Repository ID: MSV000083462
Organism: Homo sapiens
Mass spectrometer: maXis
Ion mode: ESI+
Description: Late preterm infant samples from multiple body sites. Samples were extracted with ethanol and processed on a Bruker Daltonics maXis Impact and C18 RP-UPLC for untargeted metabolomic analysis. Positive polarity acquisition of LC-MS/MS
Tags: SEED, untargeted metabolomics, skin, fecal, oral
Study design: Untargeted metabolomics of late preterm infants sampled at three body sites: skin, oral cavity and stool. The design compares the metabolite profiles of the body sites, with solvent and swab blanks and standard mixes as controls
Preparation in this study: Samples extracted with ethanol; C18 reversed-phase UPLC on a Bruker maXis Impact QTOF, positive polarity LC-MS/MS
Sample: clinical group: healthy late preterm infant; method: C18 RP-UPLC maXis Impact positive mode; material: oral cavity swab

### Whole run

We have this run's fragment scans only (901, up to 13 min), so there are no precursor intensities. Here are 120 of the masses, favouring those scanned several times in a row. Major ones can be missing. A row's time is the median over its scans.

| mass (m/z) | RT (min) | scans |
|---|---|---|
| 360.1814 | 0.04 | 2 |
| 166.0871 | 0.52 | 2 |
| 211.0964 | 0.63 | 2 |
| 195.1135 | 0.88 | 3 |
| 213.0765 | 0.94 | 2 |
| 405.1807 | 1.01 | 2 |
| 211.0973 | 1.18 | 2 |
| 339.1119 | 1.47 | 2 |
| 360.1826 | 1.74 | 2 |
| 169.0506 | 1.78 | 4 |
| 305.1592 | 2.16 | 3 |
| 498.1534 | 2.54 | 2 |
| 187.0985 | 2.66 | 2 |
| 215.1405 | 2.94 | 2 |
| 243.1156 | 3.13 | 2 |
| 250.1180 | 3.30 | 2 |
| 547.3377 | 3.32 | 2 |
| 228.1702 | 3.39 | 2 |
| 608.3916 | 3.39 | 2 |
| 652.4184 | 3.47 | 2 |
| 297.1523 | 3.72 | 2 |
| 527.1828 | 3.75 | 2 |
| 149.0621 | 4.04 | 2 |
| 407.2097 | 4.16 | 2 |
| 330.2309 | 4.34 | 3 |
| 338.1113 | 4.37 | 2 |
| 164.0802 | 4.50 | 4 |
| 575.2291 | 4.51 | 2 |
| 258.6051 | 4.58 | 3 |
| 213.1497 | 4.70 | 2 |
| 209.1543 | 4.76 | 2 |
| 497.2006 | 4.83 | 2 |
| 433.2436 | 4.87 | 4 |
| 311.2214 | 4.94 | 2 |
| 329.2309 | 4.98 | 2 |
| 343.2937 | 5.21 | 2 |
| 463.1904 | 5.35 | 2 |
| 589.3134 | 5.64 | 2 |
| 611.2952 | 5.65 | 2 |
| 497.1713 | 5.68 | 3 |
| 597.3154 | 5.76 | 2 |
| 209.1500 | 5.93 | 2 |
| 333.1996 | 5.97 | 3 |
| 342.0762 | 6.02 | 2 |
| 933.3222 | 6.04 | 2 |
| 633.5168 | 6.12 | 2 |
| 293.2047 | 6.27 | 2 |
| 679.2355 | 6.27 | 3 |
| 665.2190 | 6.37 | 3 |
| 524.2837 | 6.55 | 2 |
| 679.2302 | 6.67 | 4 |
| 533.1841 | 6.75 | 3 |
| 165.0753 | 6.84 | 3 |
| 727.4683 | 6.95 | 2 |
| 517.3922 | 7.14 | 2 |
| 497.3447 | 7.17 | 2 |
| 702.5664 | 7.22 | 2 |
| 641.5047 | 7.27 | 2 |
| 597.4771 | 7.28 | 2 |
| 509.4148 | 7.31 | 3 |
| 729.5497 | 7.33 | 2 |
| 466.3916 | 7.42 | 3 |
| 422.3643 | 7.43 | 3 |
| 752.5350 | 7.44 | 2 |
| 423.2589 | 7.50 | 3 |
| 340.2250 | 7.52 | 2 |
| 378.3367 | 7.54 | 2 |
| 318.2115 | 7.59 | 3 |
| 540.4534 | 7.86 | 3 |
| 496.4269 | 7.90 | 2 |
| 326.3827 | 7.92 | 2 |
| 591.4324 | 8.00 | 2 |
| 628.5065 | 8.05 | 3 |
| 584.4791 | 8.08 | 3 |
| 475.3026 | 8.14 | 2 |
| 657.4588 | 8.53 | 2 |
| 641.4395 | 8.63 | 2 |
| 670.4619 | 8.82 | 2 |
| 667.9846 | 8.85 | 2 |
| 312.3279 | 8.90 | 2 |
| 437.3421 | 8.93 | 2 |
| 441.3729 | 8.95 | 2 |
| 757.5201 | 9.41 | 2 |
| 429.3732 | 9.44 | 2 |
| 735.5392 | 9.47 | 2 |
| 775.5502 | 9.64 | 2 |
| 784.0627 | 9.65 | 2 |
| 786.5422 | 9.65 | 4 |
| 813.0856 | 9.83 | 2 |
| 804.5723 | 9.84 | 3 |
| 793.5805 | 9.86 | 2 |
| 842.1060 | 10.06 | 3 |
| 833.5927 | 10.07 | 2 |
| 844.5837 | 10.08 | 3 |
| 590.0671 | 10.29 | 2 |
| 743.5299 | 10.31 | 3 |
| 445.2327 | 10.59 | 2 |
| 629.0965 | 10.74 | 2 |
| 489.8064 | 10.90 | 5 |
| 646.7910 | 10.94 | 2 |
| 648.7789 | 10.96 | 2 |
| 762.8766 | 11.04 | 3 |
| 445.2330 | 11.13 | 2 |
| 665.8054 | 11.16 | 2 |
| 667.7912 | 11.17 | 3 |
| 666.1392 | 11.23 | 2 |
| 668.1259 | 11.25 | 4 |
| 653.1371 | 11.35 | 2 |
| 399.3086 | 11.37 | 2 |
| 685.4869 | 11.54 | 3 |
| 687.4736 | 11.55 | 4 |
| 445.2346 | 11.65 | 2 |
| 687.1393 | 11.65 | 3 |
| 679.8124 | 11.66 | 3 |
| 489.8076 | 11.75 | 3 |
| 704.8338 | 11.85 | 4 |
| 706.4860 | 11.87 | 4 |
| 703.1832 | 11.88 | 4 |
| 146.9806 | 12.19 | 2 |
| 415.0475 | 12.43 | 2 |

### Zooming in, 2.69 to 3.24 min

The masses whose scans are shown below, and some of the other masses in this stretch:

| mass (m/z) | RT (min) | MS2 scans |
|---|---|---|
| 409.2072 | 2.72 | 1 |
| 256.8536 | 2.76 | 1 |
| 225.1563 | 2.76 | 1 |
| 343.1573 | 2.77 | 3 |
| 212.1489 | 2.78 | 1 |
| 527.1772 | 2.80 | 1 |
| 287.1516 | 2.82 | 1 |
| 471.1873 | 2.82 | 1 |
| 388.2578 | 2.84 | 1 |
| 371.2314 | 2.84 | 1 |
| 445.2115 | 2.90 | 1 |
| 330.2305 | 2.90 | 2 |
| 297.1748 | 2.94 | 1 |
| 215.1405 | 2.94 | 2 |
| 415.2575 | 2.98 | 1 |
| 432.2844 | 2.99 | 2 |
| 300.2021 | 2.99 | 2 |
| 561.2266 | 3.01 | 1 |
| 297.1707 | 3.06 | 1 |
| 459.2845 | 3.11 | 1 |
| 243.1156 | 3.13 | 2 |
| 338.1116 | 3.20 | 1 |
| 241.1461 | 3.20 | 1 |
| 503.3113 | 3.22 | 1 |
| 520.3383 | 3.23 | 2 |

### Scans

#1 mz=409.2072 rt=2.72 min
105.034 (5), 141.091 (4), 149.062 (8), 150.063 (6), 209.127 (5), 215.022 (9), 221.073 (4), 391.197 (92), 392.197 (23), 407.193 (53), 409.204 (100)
Candidate ion formulas, none certain: C17H30N4NaO6+, score 0.22; C19H29N4O6+, score 0.21. Neutral losses: H2O to 391.197.

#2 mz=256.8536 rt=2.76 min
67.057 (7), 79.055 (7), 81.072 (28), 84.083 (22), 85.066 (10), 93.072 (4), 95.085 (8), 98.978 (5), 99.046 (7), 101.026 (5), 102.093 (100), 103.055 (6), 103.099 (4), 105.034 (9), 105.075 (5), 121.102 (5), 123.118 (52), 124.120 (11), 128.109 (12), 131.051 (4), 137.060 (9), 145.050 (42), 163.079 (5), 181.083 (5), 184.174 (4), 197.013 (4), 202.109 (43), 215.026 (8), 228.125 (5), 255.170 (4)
Not annotated.

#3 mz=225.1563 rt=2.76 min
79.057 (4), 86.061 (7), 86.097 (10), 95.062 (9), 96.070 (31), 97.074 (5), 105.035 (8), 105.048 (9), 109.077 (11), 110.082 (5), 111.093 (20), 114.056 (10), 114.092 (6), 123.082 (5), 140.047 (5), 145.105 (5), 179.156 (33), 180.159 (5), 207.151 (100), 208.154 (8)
By mass alone: 86.097 C5H12N+, 86.061 C4H8NO+.

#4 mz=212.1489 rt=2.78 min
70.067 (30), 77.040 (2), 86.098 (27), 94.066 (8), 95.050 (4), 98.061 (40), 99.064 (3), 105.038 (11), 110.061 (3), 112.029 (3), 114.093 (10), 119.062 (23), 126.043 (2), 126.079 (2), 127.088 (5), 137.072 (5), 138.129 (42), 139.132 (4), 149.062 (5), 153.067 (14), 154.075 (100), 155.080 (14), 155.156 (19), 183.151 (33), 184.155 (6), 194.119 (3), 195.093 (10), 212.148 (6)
By mass alone: 138.129 C9H16N+, 94.066 C6H8N+, 86.098 C5H12N+, 70.067 C4H8N+.

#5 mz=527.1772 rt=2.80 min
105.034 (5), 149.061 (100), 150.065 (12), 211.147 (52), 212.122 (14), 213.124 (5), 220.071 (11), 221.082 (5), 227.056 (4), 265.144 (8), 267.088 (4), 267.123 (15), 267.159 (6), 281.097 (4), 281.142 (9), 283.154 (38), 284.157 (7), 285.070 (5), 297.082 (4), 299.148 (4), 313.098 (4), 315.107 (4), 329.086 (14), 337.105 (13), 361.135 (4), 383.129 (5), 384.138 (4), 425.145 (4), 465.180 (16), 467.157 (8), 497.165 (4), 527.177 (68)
Likely formula C22H32O13 ([M+Na]+, ion C22H32NaO13+). A better scan would help confirm this.
Assigned peaks: 105.034 C7H5O+; 149.061 C9H9O2+; 281.142 C15H21O5+; 337.105 C20H17O5+; 383.129 C16H24NaO9+; 465.180 C21H30NaO10+ (loss of CH2O3); 527.177 C22H32NaO13+ precursor
Candidates for C22H32O13 [M+Na]+, with the chance of each: 0.13 COc1cc(CC(O)CO)ccc1OC1OC(COC(=O)CC(C)(O)CC(=O)O)C(O)C(O)C1O (in silico); 0.87 not listed

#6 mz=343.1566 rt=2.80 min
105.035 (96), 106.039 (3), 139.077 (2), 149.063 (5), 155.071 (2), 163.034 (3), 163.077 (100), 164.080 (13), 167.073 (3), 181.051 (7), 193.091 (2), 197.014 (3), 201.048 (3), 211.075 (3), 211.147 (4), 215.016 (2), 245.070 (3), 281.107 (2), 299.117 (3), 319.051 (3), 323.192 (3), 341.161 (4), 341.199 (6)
[M+H]+ of C20H22O5; a weak lead is Di(propylene glycol) dibenzoate, CC(COCC(C)OC(=O)c1ccccc1)OC(=O)c1ccccc1 or something close to it. A better scan would help confirm this.
Assigned peaks: 105.035 C7H5O+; 163.077 C10H11O2+; 181.051 C9H9O4+; 211.147 C16H19+
Candidates for C20H22O5 [M+H]+, with the chance of each: 0.28 Di(propylene glycol) dibenzoate, CC(COCC(C)OC(=O)c1ccccc1)OC(=O)c1ccccc1; 0.17 2-(2-benzoyloxypropoxy)propyl benzoate, CC(COC(=O)c1ccccc1)OCC(C)OC(=O)c1ccccc1; 0.08 3-(3-benzoyloxypropoxy)propyl benzoate, O=C(OCCCOCCCOC(=O)c1ccccc1)c1ccccc1; 0.47 not listed

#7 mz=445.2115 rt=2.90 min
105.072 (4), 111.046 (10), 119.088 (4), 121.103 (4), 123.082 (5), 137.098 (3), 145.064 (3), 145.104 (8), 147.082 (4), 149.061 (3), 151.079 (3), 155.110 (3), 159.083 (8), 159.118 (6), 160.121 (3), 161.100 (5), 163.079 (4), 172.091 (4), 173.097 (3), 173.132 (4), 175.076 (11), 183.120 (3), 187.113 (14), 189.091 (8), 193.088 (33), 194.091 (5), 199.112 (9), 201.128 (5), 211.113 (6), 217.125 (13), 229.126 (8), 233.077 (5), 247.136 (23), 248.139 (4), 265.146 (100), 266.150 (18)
[M+H]+ of C21H32O10; a weak lead is dihydrophaseic acid 4-O-glucoside, CC(C=CC1(O)C2(C)COC1(C)CC(OC1OC(CO)C(O)C(O)C1O)C2)=CC(=O)O or something close to it. Likely class: Prenol lipids.
Assigned peaks: 119.088 C9H11+; 123.082 C8H11O+; 145.104 C11H13+; 147.082 C10H11O+; 159.083 C11H11O+; 159.118 C12H15+; 173.132 C13H17+; 175.076 C11H11O2+; 187.113 C13H15O+; 189.091 C12H13O2+; 193.088 C11H13O3+; 199.112 C14H15O+; 201.128 C14H17O+; 211.113 C15H15O+; 217.125 C14H17O2+; 229.126 C15H17O2+; 247.136 C15H19O3+; 265.146 C15H21O4+

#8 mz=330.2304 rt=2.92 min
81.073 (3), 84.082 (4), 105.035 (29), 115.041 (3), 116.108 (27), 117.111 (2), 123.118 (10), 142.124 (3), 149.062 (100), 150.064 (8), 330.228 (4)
Candidate ion formulas, none certain: C17H32NO5+, score 0.21. By mass alone: 123.118 C9H15+.

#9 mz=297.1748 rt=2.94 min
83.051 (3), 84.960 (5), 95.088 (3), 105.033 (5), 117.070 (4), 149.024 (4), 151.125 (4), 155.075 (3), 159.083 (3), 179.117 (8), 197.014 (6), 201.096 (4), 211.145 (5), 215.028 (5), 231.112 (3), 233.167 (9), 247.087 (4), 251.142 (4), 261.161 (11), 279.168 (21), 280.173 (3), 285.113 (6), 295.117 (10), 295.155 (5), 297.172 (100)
By mass alone: 151.125 C9H15N2+, 95.088 C7H11+.

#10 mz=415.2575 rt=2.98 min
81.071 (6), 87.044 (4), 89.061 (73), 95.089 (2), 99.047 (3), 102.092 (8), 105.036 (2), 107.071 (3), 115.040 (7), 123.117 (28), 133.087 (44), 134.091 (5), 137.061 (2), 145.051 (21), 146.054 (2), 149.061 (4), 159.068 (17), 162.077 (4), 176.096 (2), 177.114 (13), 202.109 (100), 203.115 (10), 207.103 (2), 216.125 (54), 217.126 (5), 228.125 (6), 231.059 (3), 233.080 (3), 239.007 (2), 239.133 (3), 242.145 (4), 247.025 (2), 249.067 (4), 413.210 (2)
The ion is C18H39O10+. Likely class: Organooxygen compounds.
Assigned peaks: 81.071 C6H9+; 87.044 C4H7O2+; 89.061 C4H9O2+; 115.040 C5H7O3+; 123.117 C9H15+; 133.087 C6H13O3+; 145.051 C6H9O4+; 159.068 C7H11O4+; 177.114 C8H17O4+

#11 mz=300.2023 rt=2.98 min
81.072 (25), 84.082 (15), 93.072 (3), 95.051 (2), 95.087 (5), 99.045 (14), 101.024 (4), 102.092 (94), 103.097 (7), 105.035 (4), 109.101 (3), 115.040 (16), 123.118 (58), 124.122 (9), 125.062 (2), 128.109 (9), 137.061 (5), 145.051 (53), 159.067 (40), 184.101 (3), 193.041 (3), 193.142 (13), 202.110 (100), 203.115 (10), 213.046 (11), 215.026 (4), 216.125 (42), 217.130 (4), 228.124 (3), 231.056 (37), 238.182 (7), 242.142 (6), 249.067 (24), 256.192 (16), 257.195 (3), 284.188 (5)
Reads as magnesium adduct ion (MgC12H31NO4Na+).

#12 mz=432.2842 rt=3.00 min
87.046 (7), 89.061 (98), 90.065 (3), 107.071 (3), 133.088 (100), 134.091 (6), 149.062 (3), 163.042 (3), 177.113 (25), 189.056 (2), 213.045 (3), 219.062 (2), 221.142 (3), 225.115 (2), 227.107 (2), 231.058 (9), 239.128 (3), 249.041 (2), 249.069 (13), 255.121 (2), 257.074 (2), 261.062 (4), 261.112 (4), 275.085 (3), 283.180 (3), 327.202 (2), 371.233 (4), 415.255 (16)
[M+NH4]+ of C18H38O10, probably Nonaethylene glycol, OCCOCCOCCOCCOCCOCCOCCOCCOCCO. Likely class: Organooxygen compounds.
Assigned peaks: 87.046 C4H7O2+; 89.061 C4H9O2+; 133.088 C6H13O3+; 177.113 C8H17O4+; 415.255 C18H39O10+ (loss of NH3)
Candidates for C18H38O10 [M+NH4]+, with the chance of each: 0.85 Nonaethylene glycol, OCCOCCOCCOCCOCCOCCOCCOCCOCCO; 0.15 not listed

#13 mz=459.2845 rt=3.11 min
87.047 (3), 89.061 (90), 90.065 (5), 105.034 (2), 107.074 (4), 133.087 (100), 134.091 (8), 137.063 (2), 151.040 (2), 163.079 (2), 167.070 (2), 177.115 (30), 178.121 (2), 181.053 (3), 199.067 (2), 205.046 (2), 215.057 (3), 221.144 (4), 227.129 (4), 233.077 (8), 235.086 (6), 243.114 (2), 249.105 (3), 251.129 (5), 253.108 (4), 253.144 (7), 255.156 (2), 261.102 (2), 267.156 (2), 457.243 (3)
[M+H]+ of C20H42O11, probably decaethylene glycol, OCCOCCOCCOCCOCCOCCOCCOCCOCCOCCO. Likely class: Organooxygen compounds.
Assigned peaks: 89.061 C4H9O2+; 133.087 C6H13O3+; 177.115 C8H17O4+; 227.129 C12H19O4+; 251.129 C14H19O4+
Candidates for C20H42O11 [M+H]+, with the chance of each: 0.85 decaethylene glycol, OCCOCCOCCOCCOCCOCCOCCOCCOCCOCCO; 0.15 not listed

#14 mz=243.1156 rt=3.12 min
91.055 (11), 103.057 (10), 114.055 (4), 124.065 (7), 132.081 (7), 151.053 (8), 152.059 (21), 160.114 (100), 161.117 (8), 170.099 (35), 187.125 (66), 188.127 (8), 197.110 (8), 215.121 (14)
Ion formula probably C14H15N2O2+. A better scan would help confirm this.
Assigned peaks: 91.055 C7H7+; 132.081 C9H10N+; 151.053 C7H7N2O2+ (loss of C7H8); 160.114 C11H14N+ (loss of C3HNO2); 170.099 C12H12N+ (loss of C2H3NO2); 187.125 C12H15N2+ (loss of C2O2); 197.110 C13H13N2+ (loss of CH2O2); 215.121 C13H15N2O+ (loss of CO)
Candidates for C14H14N2O2 [M+H]+, with the chance of each: 0.44 cyclo(6,7-en-Pro-Phe), O=C1NC(Cc2ccccc2)C(=O)N2CCC=C12; 0.03 CC=CNc1c(NCc2ccccc2)c(=O)c1=O; 0.53 not listed

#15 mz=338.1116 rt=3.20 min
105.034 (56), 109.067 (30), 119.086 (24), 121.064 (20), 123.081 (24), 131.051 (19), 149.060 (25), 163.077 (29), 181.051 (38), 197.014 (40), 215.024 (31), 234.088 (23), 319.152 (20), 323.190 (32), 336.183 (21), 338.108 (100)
[M+Na]+ of C18H18O5; best candidate, uncertain: Diethylene glycol dibenzoate, O=C(OCCOCCOC(=O)c1ccccc1)c1ccccc1. The selected precursor is its M+1 isotope peak.

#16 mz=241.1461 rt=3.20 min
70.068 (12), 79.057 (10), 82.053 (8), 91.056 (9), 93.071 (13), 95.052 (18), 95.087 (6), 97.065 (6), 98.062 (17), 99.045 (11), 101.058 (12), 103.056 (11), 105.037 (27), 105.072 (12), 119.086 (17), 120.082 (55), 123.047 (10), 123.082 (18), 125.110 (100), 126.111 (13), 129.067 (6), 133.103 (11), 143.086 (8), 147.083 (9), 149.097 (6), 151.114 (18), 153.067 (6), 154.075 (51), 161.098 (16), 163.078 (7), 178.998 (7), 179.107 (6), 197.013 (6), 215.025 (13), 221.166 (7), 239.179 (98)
By mass alone: 125.110 C7H13N2+, 95.087 C7H11+, 93.071 C7H9+.

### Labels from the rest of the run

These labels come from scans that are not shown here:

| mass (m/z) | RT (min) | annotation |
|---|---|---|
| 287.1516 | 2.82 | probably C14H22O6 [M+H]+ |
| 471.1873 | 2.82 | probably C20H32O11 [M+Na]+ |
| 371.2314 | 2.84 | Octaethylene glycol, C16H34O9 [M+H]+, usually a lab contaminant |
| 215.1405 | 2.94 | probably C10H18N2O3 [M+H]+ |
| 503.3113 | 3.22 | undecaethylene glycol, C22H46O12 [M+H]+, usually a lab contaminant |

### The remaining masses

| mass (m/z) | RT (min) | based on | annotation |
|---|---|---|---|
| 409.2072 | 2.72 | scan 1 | unassigned |
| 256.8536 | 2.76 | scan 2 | unassigned |
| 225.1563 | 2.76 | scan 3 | unassigned |
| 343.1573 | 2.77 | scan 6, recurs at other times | tentatively Di(propylene glycol) dibenzoate or an isomer, C20H22O5 [M+H]+, usually a lab contaminant (perhaps background, or a peak's tail) |
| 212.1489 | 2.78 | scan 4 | unassigned |
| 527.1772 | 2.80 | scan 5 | probably C22H32O13 [M+Na]+ |
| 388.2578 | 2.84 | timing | probably [M+NH4]+ of the molecule that gives 371.2314 (Octaethylene glycol), usually a lab contaminant |
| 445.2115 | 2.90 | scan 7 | tentatively dihydrophaseic acid 4-O-glucoside or an isomer, C21H32O10 [M+H]+ |
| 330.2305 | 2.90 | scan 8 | unassigned |
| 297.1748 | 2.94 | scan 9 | unassigned |
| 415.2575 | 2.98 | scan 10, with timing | probably [M+H]+ of the molecule that gives 432.2844 (likely Nonaethylene glycol), usually a lab contaminant |
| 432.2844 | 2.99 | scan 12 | likely Nonaethylene glycol, C18H38O10 [M+NH4]+, usually a lab contaminant |
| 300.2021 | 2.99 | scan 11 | probably a magnesium adduct ion |
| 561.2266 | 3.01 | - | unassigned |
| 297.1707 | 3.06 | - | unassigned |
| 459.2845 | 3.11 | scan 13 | likely decaethylene glycol, C20H42O11 [M+H]+, usually a lab contaminant |
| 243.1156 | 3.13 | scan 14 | tentatively C14H15N2O2+ |
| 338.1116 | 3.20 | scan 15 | perhaps an isotope peak of C18H18NaO5+ |
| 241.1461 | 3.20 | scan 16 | unassigned |
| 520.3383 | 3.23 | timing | probably [M+NH4]+ of the molecule that gives 503.3113 (undecaethylene glycol), usually a lab contaminant |

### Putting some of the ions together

- At 2.84 min, 2 masses probably come from one molecule, Octaethylene glycol (C16H34O9), usually a lab contaminant: 371.2314 [M+H]+ and 388.2578 [M+NH4]+.
- At 2.99 min, 2 masses probably come from one molecule, likely Nonaethylene glycol (C18H38O10), usually a lab contaminant: 432.2844 [M+NH4]+ and 415.2575 [M+H]+.
- At 3.22 min, 2 masses probably come from one molecule, undecaethylene glycol (C22H46O12), usually a lab contaminant: 503.3113 [M+H]+ and 520.3383 [M+NH4]+.